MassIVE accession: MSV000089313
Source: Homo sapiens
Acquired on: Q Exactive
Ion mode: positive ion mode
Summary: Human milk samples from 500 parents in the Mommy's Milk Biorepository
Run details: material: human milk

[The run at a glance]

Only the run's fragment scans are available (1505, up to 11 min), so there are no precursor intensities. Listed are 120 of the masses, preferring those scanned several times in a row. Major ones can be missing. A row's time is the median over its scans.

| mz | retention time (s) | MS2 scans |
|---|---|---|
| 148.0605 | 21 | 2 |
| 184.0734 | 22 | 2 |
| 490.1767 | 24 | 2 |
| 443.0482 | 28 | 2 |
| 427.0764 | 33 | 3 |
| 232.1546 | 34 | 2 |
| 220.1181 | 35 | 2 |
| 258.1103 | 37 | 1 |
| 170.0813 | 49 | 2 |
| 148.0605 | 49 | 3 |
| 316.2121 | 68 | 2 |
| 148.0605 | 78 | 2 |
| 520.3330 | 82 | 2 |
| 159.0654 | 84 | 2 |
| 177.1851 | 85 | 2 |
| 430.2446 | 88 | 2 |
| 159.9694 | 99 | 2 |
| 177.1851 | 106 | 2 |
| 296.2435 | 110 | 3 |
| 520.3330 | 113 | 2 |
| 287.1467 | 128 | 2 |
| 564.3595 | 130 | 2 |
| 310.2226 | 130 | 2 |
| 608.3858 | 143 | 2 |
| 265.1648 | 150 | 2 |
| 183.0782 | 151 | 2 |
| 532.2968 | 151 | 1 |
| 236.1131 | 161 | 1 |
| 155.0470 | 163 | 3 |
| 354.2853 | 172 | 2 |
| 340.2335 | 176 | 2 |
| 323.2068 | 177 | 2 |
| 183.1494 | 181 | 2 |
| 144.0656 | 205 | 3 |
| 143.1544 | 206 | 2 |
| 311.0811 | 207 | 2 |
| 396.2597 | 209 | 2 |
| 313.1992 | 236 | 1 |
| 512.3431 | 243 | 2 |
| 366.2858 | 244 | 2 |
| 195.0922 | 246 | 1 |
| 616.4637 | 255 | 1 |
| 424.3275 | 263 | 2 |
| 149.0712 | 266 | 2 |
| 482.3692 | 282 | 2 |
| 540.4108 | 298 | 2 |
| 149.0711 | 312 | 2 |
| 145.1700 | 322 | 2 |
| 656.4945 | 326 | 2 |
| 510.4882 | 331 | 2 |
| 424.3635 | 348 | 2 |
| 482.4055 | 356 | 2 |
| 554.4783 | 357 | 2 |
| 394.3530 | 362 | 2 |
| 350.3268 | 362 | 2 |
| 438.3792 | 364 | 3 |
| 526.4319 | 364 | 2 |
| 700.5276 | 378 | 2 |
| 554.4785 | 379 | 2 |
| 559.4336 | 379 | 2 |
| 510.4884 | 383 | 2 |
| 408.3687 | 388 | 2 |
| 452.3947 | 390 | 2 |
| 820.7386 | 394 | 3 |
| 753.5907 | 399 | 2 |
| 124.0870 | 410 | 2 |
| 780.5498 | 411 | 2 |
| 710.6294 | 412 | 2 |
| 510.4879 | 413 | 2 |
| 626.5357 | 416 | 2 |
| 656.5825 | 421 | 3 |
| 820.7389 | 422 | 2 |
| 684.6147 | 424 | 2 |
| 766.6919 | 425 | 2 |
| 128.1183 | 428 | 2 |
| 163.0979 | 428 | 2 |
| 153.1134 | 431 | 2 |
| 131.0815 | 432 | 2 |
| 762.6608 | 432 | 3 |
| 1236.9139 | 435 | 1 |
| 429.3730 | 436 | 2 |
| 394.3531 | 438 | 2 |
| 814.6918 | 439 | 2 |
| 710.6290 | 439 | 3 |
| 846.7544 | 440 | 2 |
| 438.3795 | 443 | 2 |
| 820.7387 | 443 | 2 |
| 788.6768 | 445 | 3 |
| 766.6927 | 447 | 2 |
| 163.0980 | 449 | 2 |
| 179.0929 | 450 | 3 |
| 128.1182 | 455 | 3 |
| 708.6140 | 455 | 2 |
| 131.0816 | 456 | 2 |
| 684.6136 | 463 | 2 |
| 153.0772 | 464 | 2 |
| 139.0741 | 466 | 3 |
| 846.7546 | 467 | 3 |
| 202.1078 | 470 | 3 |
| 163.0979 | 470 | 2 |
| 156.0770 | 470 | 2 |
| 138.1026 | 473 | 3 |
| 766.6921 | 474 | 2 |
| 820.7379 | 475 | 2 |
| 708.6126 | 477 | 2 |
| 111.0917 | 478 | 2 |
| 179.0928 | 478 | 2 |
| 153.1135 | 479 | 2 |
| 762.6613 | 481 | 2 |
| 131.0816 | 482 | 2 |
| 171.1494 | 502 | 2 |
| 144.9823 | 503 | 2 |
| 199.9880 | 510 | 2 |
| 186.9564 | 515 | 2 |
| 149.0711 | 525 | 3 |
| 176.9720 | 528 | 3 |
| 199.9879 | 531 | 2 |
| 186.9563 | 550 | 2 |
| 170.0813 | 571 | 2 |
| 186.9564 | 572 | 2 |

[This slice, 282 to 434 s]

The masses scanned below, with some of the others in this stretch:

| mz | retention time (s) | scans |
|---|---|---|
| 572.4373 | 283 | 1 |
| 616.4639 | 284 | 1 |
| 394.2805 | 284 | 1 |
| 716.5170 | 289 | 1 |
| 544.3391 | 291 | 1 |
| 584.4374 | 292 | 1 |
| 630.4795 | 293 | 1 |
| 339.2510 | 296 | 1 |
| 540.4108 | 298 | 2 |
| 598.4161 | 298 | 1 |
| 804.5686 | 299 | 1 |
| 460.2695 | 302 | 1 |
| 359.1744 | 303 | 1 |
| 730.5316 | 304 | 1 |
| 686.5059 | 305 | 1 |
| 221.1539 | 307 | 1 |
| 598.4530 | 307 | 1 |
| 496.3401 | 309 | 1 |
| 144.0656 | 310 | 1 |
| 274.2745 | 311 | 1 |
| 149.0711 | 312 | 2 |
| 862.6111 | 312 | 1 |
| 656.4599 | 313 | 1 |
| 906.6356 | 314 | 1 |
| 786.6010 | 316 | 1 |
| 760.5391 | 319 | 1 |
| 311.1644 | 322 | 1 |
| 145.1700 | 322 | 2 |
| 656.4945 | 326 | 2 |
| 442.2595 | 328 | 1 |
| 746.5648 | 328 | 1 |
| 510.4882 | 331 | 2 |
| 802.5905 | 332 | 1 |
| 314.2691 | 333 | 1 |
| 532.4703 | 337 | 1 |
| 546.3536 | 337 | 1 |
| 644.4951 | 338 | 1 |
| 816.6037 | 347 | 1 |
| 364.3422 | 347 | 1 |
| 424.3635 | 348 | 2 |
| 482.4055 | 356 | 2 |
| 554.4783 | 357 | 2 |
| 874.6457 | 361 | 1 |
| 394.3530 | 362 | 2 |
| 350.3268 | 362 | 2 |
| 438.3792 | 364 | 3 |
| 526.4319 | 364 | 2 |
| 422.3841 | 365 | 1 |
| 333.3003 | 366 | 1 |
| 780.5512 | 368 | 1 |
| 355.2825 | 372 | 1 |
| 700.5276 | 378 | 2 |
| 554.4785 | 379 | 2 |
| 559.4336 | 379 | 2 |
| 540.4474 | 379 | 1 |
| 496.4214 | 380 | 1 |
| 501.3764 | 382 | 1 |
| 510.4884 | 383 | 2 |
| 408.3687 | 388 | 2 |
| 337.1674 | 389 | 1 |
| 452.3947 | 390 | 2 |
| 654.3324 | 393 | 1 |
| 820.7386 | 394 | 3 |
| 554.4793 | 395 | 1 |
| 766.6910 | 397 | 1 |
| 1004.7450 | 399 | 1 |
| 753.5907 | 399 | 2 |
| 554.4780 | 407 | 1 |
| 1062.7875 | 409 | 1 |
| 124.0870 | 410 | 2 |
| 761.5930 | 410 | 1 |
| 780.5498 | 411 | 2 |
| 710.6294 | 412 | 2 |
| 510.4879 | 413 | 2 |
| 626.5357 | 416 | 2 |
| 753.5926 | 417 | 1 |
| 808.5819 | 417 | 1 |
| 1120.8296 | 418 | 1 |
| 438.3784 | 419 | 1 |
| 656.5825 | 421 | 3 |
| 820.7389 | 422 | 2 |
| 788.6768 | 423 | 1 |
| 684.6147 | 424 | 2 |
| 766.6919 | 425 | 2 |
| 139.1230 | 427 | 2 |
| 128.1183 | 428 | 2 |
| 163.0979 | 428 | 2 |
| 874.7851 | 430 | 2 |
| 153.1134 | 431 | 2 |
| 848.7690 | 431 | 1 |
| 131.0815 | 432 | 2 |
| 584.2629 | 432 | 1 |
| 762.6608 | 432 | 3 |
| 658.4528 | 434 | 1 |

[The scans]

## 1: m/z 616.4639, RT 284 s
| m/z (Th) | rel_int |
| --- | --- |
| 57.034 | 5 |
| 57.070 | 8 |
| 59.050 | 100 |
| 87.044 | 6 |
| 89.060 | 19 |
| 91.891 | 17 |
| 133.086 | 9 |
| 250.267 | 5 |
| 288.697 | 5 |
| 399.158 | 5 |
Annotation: Small ions: 133.086 C6H13O3+, 89.060 C4H9O2+, 87.044 C4H7O2+, 57.070 C4H9+.

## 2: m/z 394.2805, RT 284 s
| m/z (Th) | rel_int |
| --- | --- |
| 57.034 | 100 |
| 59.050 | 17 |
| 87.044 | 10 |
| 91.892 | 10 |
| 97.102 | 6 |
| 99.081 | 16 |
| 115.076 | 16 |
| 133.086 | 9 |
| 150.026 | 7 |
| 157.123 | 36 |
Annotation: Best ion formula, uncertain: C19H40NO7+. (p = 0.50).
Assigned peaks:
157.123 C9H17O2+
133.086 C6H13O3+
115.076 C6H11O2+
99.081 C6H11O+
97.102 C7H13+
87.044 C4H7O2+
59.050 C3H7O+
57.034 C3H5O+

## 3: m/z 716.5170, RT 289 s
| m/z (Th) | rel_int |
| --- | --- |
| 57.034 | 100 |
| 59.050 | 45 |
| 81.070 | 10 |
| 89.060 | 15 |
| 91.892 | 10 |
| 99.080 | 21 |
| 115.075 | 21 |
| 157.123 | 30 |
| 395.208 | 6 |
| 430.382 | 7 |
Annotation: Best ion formula, uncertain: C35H74NO13+. (p = 0.66).
Assigned peaks:
157.123 C9H17O2+
115.075 C6H11O2+
99.080 C6H11O+
89.060 C4H9O2+
81.070 C6H9+
59.050 C3H7O+
57.034 C3H5O+

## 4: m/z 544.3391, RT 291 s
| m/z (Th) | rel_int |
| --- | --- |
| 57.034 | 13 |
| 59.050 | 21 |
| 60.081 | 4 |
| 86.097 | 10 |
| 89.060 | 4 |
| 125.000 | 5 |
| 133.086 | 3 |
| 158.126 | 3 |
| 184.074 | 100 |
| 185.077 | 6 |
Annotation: lysophosphatidylcholine; LPC 20:4; C28H50NO7P; [M+H]+.
Assigned peaks:
184.074 C5H15NO4P+
125.000 C2H6O4P+
86.097 C5H12N+
60.081 C3H10N+
59.050 C3H7O+
57.034 C3H5O+

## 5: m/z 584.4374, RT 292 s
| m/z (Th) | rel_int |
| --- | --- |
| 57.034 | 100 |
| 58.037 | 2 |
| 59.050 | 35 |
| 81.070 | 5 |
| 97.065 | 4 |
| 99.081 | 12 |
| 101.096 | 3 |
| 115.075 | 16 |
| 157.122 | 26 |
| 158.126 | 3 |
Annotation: C29H62NO10+; most likely C29H58O10 as [M+NH4]+. No structure assigned. (p = 0.87). Likely class: Organooxygen compounds.
Candidates for C29H58O10 [M+NH4]+, with the chance of each:
C=COC(C)COC(C)COC(C)COC(C)COC(C)COC(C)COC(C)COC(C)COC(C)CO, p=0.14
C=COCC(C)OCC(C)OCC(C)OCC(C)OCC(C)OCC(C)OCC(C)OCC(C)OCC(C)O (in silico), p=0.03
something else, p=0.83
Assigned peaks:
157.122 C9H17O2+
115.075 C6H11O2+
99.081 C6H11O+
97.065 C6H9O+
81.070 C6H9+
59.050 C3H7O+
57.034 C3H5O+

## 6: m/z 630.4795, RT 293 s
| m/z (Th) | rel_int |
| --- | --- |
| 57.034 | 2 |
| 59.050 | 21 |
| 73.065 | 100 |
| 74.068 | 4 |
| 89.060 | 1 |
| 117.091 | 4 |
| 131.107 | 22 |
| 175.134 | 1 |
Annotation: C31H68NO11+; most likely C31H64O11 as [M+NH4]+. No structure assigned. (p = 0.95). Likely class: Organooxygen compounds.
Candidates for C31H64O11 [M+NH4]+, with the chance of each:
COC(C)COC(C)COC(C)COC(C)COC(C)COC(C)COC(C)COC(C)COC(C)COC(C)CO, p=0.09
COCC(C)OCC(C)OCC(C)OCC(C)OCC(C)OCC(C)OCC(C)OCC(C)OCC(C)OCC(C)O (in silico), p=0.04
something else, p=0.87
Assigned peaks:
131.107 C7H15O2+
73.065 C4H9O+
59.050 C3H7O+

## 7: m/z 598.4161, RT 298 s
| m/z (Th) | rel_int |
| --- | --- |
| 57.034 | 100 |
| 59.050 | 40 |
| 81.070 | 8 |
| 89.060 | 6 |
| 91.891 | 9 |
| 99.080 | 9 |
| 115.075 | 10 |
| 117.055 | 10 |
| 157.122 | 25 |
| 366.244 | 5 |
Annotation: C29H60NO11+; most likely C29H56O11 as [M+NH4]+. No structure assigned. (p = 0.81).
Assigned peaks:
157.122 C9H17O2+
117.055 C5H9O3+
115.075 C6H11O2+
99.080 C6H11O+
89.060 C4H9O2+
81.070 C6H9+
59.050 C3H7O+
57.034 C3H5O+

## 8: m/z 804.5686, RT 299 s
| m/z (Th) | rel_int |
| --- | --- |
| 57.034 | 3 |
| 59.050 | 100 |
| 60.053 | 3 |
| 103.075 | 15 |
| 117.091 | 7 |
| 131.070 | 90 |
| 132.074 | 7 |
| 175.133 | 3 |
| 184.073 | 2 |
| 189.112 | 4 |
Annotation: Best ion formula, uncertain: C39H82NO15+. (p = 0.69).
Candidates for C39H78O15 [M+NH4]+, with the chance of each:
CC(O)COC(C)COC(C)COC(C)COC(C)COC(C)COC(C)COC(C)COC(C)COC(C)COC(C)COC(C)COC(C)C(=O)O (in silico), p=0.11
CC(O)COC(C)COC(C)COC(C)COC(C)COC(C)COC(C)COC(C)COC(C)COC(C)COC(C)COC(C)COCCC(=O)O, p=0.06
something else, p=0.83
Assigned peaks:
131.070 C6H11O3+
117.091 C6H13O2+
103.075 C5H11O2+
59.050 C3H7O+

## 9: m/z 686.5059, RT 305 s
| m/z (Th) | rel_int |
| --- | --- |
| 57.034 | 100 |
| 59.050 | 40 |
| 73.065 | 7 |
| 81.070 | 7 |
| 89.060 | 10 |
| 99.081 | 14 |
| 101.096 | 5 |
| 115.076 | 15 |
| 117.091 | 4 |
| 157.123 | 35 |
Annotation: C34H72NO12+; most likely C34H68O12 as [M+NH4]+. No structure assigned. (p = 0.85).
Assigned peaks:
157.123 C9H17O2+
117.091 C6H13O2+
115.076 C6H11O2+
101.096 C6H13O+
99.081 C6H11O+
89.060 C4H9O2+
81.070 C6H9+
73.065 C4H9O+
59.050 C3H7O+
57.034 C3H5O+

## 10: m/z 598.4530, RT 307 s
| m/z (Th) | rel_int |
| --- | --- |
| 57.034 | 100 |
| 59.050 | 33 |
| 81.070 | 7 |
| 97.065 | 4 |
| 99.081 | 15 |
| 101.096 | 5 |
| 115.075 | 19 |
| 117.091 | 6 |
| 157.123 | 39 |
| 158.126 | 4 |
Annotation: C30H64NO10+; most likely C30H60O10 as [M+NH4]+. No structure assigned. (p = 0.95).
Candidates for C30H60O10 [M+NH4]+, with the chance of each:
C=CCOCC(C)OCC(C)OCC(C)OCC(C)OCC(C)OCC(C)OCC(C)OCC(C)OCC(C)O (in silico), p=0.18
C=CCOC(C)COC(C)COC(C)COC(C)COC(C)COC(C)COC(C)COC(C)COC(C)CO (in silico), p=0.05
something else, p=0.77
Assigned peaks:
157.123 C9H17O2+
117.091 C6H13O2+
115.075 C6H11O2+
101.096 C6H13O+
99.081 C6H11O+
97.065 C6H9O+
81.070 C6H9+
59.050 C3H7O+
57.034 C3H5O+

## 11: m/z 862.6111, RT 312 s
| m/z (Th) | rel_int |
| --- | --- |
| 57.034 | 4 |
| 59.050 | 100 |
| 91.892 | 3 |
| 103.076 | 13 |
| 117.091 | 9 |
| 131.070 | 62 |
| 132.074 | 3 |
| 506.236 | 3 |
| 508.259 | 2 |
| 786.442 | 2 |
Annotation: Small ions: 131.070 C6H11O3+, 117.091 C6H13O2+, 103.076 C5H11O2+, 59.050 C3H7O+.

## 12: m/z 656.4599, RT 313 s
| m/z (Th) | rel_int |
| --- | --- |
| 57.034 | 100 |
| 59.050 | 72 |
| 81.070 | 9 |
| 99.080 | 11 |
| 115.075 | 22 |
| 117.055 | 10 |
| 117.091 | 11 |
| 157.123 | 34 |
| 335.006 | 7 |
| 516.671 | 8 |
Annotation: Small ions: 157.123 C9H17O2+, 117.091 C6H13O2+, 117.055 C5H9O3+, 115.075 C6H11O2+, 99.080 C6H11O+, 81.070 C6H9+, 59.050 C3H7O+, 57.034 C3H5O+.

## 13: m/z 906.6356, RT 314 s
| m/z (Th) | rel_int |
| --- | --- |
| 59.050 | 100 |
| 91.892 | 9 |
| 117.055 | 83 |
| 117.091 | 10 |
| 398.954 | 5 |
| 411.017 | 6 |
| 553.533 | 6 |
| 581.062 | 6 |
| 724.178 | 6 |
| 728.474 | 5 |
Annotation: Small ions: 117.091 C6H13O2+, 117.055 C5H9O3+, 59.050 C3H7O+.

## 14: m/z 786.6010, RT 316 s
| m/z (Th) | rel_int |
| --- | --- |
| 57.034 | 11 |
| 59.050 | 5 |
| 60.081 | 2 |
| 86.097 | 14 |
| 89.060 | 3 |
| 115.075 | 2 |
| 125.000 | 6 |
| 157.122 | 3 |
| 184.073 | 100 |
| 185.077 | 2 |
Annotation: Fragments are those of a phosphatidylcholine. Mass fits PC 36:2, C44H84NO8P, as [M+H]+. Sum composition; the individual chains are not resolved.
Assigned peaks:
184.073 C5H15NO4P+
125.000 C2H6O4P+
86.097 C5H12N+
59.050 C3H7O+
57.034 C3H5O+

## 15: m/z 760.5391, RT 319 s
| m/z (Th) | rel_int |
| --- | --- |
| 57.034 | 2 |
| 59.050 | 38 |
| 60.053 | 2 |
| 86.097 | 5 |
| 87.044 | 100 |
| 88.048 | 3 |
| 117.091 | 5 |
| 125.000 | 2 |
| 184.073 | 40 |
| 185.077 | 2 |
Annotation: Small ions: 87.044 C4H7O2+, 86.097 C5H12N+, 59.050 C3H7O+.

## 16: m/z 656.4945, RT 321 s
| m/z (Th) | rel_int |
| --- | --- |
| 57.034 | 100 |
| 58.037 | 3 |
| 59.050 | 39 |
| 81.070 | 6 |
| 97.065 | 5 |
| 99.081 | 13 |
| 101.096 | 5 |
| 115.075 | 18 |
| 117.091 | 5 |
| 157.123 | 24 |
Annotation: C33H70NO11+; most likely C33H66O11 as [M+NH4]+. No structure assigned. (p = 0.96). Likely class: Organooxygen compounds.
Candidates for C33H66O11 [M+NH4]+, with the chance of each:
C=CCOCC(C)OCC(C)OCC(C)OCC(C)OCC(C)OCC(C)OCC(C)OCC(C)OCC(C)OCC(C)O (in silico), p=0.10
C=CCOC(C)COC(C)COC(C)COC(C)COC(C)COC(C)COC(C)COC(C)COC(C)COC(C)CO (in silico), p=0.08
CCC(C)(C)C(=O)OCC(C)OCC(C)OCC(C)OCC(C)OCC(C)OCC(C)OCC(C)OCC(C)OCC(C)O, p=0.03
C=CCOCCCOCCCOCCCOCCCOCCCOCCCOCCCOCCCOCCCOCC(C)O, p=0.03
something else, p=0.76
Assigned peaks:
157.123 C9H17O2+
117.091 C6H13O2+
115.075 C6H11O2+
101.096 C6H13O+
99.081 C6H11O+
97.065 C6H9O+
81.070 C6H9+
59.050 C3H7O+
57.034 C3H5O+

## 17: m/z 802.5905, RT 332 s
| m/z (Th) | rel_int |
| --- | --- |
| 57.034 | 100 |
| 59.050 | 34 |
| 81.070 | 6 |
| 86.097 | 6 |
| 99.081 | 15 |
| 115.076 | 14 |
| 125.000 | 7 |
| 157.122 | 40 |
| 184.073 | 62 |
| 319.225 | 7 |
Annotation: Small ions: 157.122 C9H17O2+, 115.076 C6H11O2+, 99.081 C6H11O+, 86.097 C5H12N+, 81.070 C6H9+, 59.050 C3H7O+, 57.034 C3H5O+.

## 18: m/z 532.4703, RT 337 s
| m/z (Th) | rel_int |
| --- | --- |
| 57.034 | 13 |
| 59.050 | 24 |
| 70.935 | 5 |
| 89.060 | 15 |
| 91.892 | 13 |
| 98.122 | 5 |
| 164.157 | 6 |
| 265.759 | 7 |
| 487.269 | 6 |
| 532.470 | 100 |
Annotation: A weak lead: Cer 32:1;O2, C32H63NO3, [M+Na]+. Another ion of the same compound would help confirm this. (p = 0.65).
Assigned peaks:
532.470 precursor
59.050 C3H7O+
57.034 C3H5O+

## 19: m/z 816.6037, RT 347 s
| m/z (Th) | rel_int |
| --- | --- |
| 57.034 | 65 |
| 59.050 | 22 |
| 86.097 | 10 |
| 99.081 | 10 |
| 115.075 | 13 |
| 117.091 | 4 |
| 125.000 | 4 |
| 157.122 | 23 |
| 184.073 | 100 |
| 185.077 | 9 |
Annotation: Small ions: 157.122 C9H17O2+, 115.075 C6H11O2+, 99.081 C6H11O+, 86.097 C5H12N+, 59.050 C3H7O+.

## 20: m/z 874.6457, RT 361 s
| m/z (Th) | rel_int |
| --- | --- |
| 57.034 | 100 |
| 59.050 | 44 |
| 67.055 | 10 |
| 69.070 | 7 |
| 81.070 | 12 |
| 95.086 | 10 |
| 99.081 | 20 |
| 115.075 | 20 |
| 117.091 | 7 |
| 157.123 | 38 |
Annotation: Best ion formula, uncertain: C44H92NO15+. The call may need more than this one scan. (p = 0.51).
Candidates for C44H88O15 [M+NH4]+, with the chance of each:
CCCCCCCCCCCCCCCCCC(=O)OCCOCCOCCOCCOCCOCCOCCOCCOCCOCCOCCOCCOCCO (in silico), p=0.10
something else, p=0.90
Assigned peaks:
157.123 C9H17O2+
117.091 C6H13O2+
115.075 C6H11O2+
99.081 C6H11O+
95.086 C7H11+
81.070 C6H9+
69.070 C5H9+
67.055 C5H7+
59.050 C3H7O+
57.034 C3H5O+

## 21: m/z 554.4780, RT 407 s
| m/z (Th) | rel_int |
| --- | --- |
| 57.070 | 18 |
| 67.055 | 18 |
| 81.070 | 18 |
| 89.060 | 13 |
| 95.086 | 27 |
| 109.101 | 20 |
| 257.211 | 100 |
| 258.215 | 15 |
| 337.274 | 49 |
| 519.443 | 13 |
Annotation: DG 12:0_18:2, C33H60O5, [M+NH4]+; diacylglycerol by its class-specific fragments.
Assigned peaks:
519.443 C33H59O4+
337.274 C21H37O3+
257.211 C15H29O3+
109.101 C8H13+
95.086 C7H11+
81.070 C6H9+
67.055 C5H7+
57.070 C4H9+

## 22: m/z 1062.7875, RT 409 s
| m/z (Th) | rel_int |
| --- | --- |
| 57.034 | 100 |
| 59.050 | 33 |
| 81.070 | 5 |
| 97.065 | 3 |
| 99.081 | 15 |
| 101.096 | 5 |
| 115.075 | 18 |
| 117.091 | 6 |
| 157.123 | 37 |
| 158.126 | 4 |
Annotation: Small ions: 157.123 C9H17O2+, 117.091 C6H13O2+, 115.075 C6H11O2+, 101.096 C6H13O+, 99.081 C6H11O+, 81.070 C6H9+, 59.050 C3H7O+.

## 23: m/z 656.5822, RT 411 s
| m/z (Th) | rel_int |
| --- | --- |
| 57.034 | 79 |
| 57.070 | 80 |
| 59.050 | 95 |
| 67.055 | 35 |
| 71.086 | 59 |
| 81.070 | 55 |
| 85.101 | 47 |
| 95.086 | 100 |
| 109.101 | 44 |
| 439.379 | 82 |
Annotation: [M+NH4]+ of TG 36:0, C39H74O6 (rule-based lipid annotation).
Assigned peaks:
439.379 C27H51O4+
109.101 C8H13+
95.086 C7H11+
85.101 C6H13+
81.070 C6H9+
71.086 C5H11+
67.055 C5H7+
59.050 C3H7O+
57.070 C4H9+
57.034 C3H5O+

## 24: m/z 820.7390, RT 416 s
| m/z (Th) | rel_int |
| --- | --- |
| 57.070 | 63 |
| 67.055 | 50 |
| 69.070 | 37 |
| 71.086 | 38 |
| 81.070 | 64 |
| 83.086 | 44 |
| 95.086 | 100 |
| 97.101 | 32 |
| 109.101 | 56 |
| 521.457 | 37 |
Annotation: C51H98NO6+; most likely C51H94O6 as [M+NH4]+. No structure assigned. (p = 0.78).
Assigned peaks:
521.457 C33H61O4+
109.101 C8H13+
97.101 C7H13+
95.086 C7H11+
83.086 C6H11+
81.070 C6H9+
71.086 C5H11+
69.070 C5H9+
67.055 C5H7+
57.070 C4H9+

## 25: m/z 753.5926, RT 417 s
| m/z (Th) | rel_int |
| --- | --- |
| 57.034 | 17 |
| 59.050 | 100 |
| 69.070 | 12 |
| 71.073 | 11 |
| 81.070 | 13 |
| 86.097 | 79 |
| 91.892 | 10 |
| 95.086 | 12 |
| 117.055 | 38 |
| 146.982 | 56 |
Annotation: Small ions: 117.055 C5H9O3+, 95.086 C7H11+, 86.097 C5H12N+, 81.070 C6H9+, 69.070 C5H9+, 59.050 C3H7O+.

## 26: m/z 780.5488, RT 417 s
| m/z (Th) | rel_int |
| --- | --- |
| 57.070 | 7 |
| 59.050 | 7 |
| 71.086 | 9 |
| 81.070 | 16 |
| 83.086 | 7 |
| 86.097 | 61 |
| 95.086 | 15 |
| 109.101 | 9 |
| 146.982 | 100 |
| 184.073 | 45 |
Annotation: C42H80NNaO8P+; most likely C42H80NO8P as [M+Na]+. No structure assigned. (p = 0.83).
Assigned peaks:
146.982 C2H5NaO4P+
109.101 C8H13+
95.086 C7H11+
86.097 C5H12N+
83.086 C6H11+
81.070 C6H9+
71.086 C5H11+
59.050 C3H7O+
57.070 C4H9+

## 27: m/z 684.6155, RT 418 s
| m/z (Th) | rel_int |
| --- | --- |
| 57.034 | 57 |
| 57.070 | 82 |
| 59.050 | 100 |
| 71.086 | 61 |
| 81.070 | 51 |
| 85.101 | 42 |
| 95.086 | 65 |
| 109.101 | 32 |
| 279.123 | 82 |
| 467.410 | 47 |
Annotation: Level 3: TG 38:0 | C41H78O6 | [M+NH4]+. Only the total of carbons and double bonds is known.
Assigned peaks:
467.410 C29H55O4+
109.101 C8H13+
95.086 C7H11+
85.101 C6H13+
81.070 C6H9+
71.086 C5H11+
59.050 C3H7O+
57.070 C4H9+
57.034 C3H5O+

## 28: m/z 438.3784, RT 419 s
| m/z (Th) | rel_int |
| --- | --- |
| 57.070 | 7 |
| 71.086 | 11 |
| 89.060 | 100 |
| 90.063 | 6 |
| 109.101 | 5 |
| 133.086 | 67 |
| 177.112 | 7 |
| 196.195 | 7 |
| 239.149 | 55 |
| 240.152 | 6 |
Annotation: C23H52NO6+; most likely C23H48O6 as [M+NH4]+. No structure assigned. (p = 0.88). Likely class: Organooxygen compounds.
Candidates for C23H48O6 [M+NH4]+, with the chance of each:
2-[2-[2-[2-(2-tridecoxyethoxy)ethoxy]ethoxy]ethoxy]ethanol, CCCCCCCCCCCCCOCCOCCOCCOCCOCCO, p=0.13
CCCCCCCCCCCC(C)OCCOCCOCCOCCOCCO (in silico), p=0.08
CCCCCCCC(CCCCC)OCCOCCOCCOCCOCCO, p=0.03
something else, p=0.76
Assigned peaks:
239.149 C10H23O6+
109.101 C8H13+
71.086 C5H11+
57.070 C4H9+

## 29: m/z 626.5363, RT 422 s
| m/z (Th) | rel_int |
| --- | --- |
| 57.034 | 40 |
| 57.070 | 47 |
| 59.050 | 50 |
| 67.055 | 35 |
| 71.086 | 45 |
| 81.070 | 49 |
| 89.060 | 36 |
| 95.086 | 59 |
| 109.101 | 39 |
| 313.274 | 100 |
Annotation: C37H72NO6+; most likely C37H68O6 as [M+NH4]+. No structure assigned. (p = 0.97). Likely class: Glycerolipids.
Assigned peaks:
313.274 C19H37O3+
109.101 C8H13+
95.086 C7H11+
81.070 C6H9+
71.086 C5H11+
67.055 C5H7+
59.050 C3H7O+
57.070 C4H9+
57.034 C3H5O+

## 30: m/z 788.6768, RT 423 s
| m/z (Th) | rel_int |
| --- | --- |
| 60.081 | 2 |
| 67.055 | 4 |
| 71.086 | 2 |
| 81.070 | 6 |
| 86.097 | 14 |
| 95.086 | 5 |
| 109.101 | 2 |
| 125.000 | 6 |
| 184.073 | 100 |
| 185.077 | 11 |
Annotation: Small ions: 95.086 C7H11+, 86.097 C5H12N+, 81.070 C6H9+.

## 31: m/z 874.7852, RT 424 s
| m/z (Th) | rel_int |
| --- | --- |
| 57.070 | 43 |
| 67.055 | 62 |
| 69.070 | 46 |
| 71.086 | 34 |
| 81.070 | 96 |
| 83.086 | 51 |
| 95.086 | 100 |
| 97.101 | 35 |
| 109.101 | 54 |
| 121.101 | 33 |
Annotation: Best ion formula, uncertain: C55H104NO6+.
Assigned peaks:
121.101 C9H13+
109.101 C8H13+
97.101 C7H13+
95.086 C7H11+
83.086 C6H11+
81.070 C6H9+
71.086 C5H11+
69.070 C5H9+
67.055 C5H7+
57.070 C4H9+

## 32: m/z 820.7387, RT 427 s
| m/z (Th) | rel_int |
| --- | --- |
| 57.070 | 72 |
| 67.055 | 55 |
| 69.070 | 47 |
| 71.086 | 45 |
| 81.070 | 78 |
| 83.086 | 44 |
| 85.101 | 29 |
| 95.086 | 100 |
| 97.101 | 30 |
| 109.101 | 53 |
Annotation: C51H98NO6+; most likely C51H94O6 as [M+NH4]+. No structure assigned. (p = 0.78).
Assigned peaks:
109.101 C8H13+
97.101 C7H13+
95.086 C7H11+
85.101 C6H13+
83.086 C6H11+
81.070 C6H9+
71.086 C5H11+
69.070 C5H9+
67.055 C5H7+
57.070 C4H9+

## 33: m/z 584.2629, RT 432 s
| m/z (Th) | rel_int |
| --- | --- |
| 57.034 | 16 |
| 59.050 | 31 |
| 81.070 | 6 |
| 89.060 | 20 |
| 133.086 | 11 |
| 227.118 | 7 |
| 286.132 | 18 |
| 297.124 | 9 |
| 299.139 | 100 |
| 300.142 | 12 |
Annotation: Small ions: 133.086 C6H13O3+, 89.060 C4H9O2+, 81.070 C6H9+, 59.050 C3H7O+, 57.034 C3H5O+.

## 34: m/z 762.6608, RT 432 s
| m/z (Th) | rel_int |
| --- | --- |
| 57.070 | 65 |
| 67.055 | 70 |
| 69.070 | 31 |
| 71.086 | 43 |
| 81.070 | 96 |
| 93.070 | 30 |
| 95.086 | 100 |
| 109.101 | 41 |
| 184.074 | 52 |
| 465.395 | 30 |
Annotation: Small ions: 109.101 C8H13+, 95.086 C7H11+, 93.070 C7H9+, 81.070 C6H9+, 71.086 C5H11+, 69.070 C5H9+, 67.055 C5H7+, 57.070 C4H9+.

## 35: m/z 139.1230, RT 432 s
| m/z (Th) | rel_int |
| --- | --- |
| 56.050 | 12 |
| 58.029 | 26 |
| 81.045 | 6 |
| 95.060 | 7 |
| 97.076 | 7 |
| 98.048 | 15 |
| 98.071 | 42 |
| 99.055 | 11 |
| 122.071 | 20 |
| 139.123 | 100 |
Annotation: Best ion formula, uncertain: C8H15N2+. This scan alone may not settle the call.

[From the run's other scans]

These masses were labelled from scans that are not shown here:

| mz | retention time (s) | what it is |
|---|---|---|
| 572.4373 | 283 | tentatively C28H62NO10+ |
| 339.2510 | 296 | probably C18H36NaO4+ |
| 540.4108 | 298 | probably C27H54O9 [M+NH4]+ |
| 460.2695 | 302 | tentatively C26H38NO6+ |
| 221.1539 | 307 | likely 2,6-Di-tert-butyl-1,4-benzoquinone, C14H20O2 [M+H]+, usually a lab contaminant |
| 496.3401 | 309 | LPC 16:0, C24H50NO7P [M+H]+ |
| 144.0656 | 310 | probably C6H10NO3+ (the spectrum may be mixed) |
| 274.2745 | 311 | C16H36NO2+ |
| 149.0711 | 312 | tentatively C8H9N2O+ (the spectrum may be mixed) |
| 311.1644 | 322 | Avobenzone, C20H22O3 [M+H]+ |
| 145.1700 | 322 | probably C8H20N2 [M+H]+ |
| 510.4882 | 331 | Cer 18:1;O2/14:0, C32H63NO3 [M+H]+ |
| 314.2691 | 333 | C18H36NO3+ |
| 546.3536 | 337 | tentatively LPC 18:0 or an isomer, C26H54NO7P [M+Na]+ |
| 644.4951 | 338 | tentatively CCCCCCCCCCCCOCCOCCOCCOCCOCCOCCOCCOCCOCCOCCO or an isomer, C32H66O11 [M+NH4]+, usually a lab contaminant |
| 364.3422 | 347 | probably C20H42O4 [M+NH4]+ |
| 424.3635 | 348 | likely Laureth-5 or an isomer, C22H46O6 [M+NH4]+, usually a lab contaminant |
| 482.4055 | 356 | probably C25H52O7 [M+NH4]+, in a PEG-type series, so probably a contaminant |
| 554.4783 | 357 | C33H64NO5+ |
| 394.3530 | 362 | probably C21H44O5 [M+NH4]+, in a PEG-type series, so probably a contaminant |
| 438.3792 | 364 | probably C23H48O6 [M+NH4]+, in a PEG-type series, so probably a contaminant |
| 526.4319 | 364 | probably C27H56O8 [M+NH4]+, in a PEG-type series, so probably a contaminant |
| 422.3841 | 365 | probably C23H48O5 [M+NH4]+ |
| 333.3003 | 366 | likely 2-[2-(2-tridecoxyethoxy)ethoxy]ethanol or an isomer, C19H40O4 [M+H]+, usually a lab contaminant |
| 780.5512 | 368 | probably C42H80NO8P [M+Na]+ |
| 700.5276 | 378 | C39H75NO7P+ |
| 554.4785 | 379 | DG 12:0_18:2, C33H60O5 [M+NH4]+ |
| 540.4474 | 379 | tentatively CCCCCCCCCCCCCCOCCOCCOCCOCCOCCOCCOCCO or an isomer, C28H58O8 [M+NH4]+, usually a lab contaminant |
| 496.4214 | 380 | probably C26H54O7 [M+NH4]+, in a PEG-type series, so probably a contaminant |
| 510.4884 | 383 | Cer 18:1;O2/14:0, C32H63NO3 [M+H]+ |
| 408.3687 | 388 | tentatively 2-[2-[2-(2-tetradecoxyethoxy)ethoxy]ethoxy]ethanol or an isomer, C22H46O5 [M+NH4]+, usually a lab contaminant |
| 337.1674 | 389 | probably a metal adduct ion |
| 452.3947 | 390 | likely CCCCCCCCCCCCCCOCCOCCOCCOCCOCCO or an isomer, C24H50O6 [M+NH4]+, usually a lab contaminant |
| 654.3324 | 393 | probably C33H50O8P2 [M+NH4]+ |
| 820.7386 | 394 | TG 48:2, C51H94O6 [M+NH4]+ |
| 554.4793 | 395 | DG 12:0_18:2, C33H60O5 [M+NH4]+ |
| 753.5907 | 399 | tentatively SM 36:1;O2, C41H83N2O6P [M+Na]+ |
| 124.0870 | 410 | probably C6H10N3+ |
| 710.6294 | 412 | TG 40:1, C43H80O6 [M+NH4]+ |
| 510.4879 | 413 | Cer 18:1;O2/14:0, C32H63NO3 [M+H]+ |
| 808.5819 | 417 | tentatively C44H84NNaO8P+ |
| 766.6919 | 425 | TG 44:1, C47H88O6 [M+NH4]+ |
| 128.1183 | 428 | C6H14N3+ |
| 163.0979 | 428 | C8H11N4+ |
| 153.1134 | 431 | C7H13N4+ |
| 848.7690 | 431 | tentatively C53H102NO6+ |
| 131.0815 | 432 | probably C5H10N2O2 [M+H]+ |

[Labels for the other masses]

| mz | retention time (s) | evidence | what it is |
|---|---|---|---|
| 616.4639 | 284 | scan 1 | no label |
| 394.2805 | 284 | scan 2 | tentatively C19H40NO7+ |
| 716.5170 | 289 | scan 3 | tentatively C35H74NO13+ |
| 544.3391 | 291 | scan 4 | LPC 20:4, C28H50NO7P [M+H]+ |
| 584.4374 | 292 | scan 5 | probably C29H58O10 [M+NH4]+ |
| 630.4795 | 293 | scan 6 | probably C31H64O11 [M+NH4]+ |
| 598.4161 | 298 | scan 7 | probably C29H56O11 [M+NH4]+ |
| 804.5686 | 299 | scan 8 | tentatively C39H82NO15+ |
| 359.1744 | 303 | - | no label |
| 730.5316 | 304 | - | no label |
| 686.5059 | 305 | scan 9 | probably C34H68O12 [M+NH4]+ |
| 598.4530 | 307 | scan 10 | probably C30H60O10 [M+NH4]+ |
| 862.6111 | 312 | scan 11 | no label |
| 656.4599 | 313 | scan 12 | no label |
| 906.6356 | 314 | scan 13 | no label |
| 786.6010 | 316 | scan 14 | PC 36:2, C44H84NO8P [M+H]+ |
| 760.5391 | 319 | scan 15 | no label |
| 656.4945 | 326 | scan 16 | probably C33H66O11 [M+NH4]+ |
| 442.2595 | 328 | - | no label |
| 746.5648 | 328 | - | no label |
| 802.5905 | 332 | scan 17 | no label |
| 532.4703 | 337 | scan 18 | tentatively Cer 32:1;O2, C32H63NO3 [M+Na]+ |
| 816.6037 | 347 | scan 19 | no label |
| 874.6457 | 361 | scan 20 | tentatively C44H92NO15+ |
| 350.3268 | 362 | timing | probably [M+NH4]+ of the molecule that gives 333.3003 (likely 2-[2-(2-tridecoxyethoxy)ethoxy]ethanol or an isomer), usually a lab contaminant |
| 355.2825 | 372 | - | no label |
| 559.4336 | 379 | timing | probably [M+Na]+ of the molecule that gives 554.4785 (DG 12:0_18:2) |
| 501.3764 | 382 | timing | probably [M+Na]+ of the molecule that gives 496.4214 (C26H54O7), in a PEG-type series, so probably a contaminant |
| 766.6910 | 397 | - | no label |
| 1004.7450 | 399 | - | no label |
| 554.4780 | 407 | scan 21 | DG 12:0_18:2, C33H60O5 [M+NH4]+ |
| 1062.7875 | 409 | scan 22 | no label |
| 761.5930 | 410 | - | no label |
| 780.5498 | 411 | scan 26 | probably C42H80NO8P [M+Na]+ |
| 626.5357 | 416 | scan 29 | probably C37H68O6 [M+NH4]+ |
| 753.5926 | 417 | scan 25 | no label |
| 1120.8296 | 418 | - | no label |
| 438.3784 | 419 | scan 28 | probably C23H48O6 [M+NH4]+ |
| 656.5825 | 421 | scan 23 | TG 36:0, C39H74O6 [M+NH4]+ |
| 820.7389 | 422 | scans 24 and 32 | probably C51H94O6 [M+NH4]+ |
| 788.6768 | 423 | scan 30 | no label |
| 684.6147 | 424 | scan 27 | TG 38:0, C41H78O6 [M+NH4]+ |
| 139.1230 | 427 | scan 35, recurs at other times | tentatively C8H15N2+ (perhaps background, or a peak's tail) |
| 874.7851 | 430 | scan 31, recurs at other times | tentatively C55H104NO6+ (perhaps background, or a peak's tail) |
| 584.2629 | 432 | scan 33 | no label |
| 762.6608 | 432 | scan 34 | no label |
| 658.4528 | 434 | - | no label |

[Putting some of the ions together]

- At 366 s, 2 masses probably come from one molecule, likely 2-[2-(2-tridecoxyethoxy)ethoxy]ethanol or an isomer (C19H40O4), usually a lab contaminant: 333.3003 [M+H]+ and 350.3268 [M+NH4]+.
- At 379 s, 2 masses probably come from one molecule, DG 12:0_18:2 (C33H60O5): 554.4785 [M+NH4]+ and 559.4336 [M+Na]+.
- At 380 s, 2 masses probably come from one molecule, C26H54O7, in a PEG-type series, so probably a contaminant: 496.4214 [M+NH4]+ and 501.3764 [M+Na]+.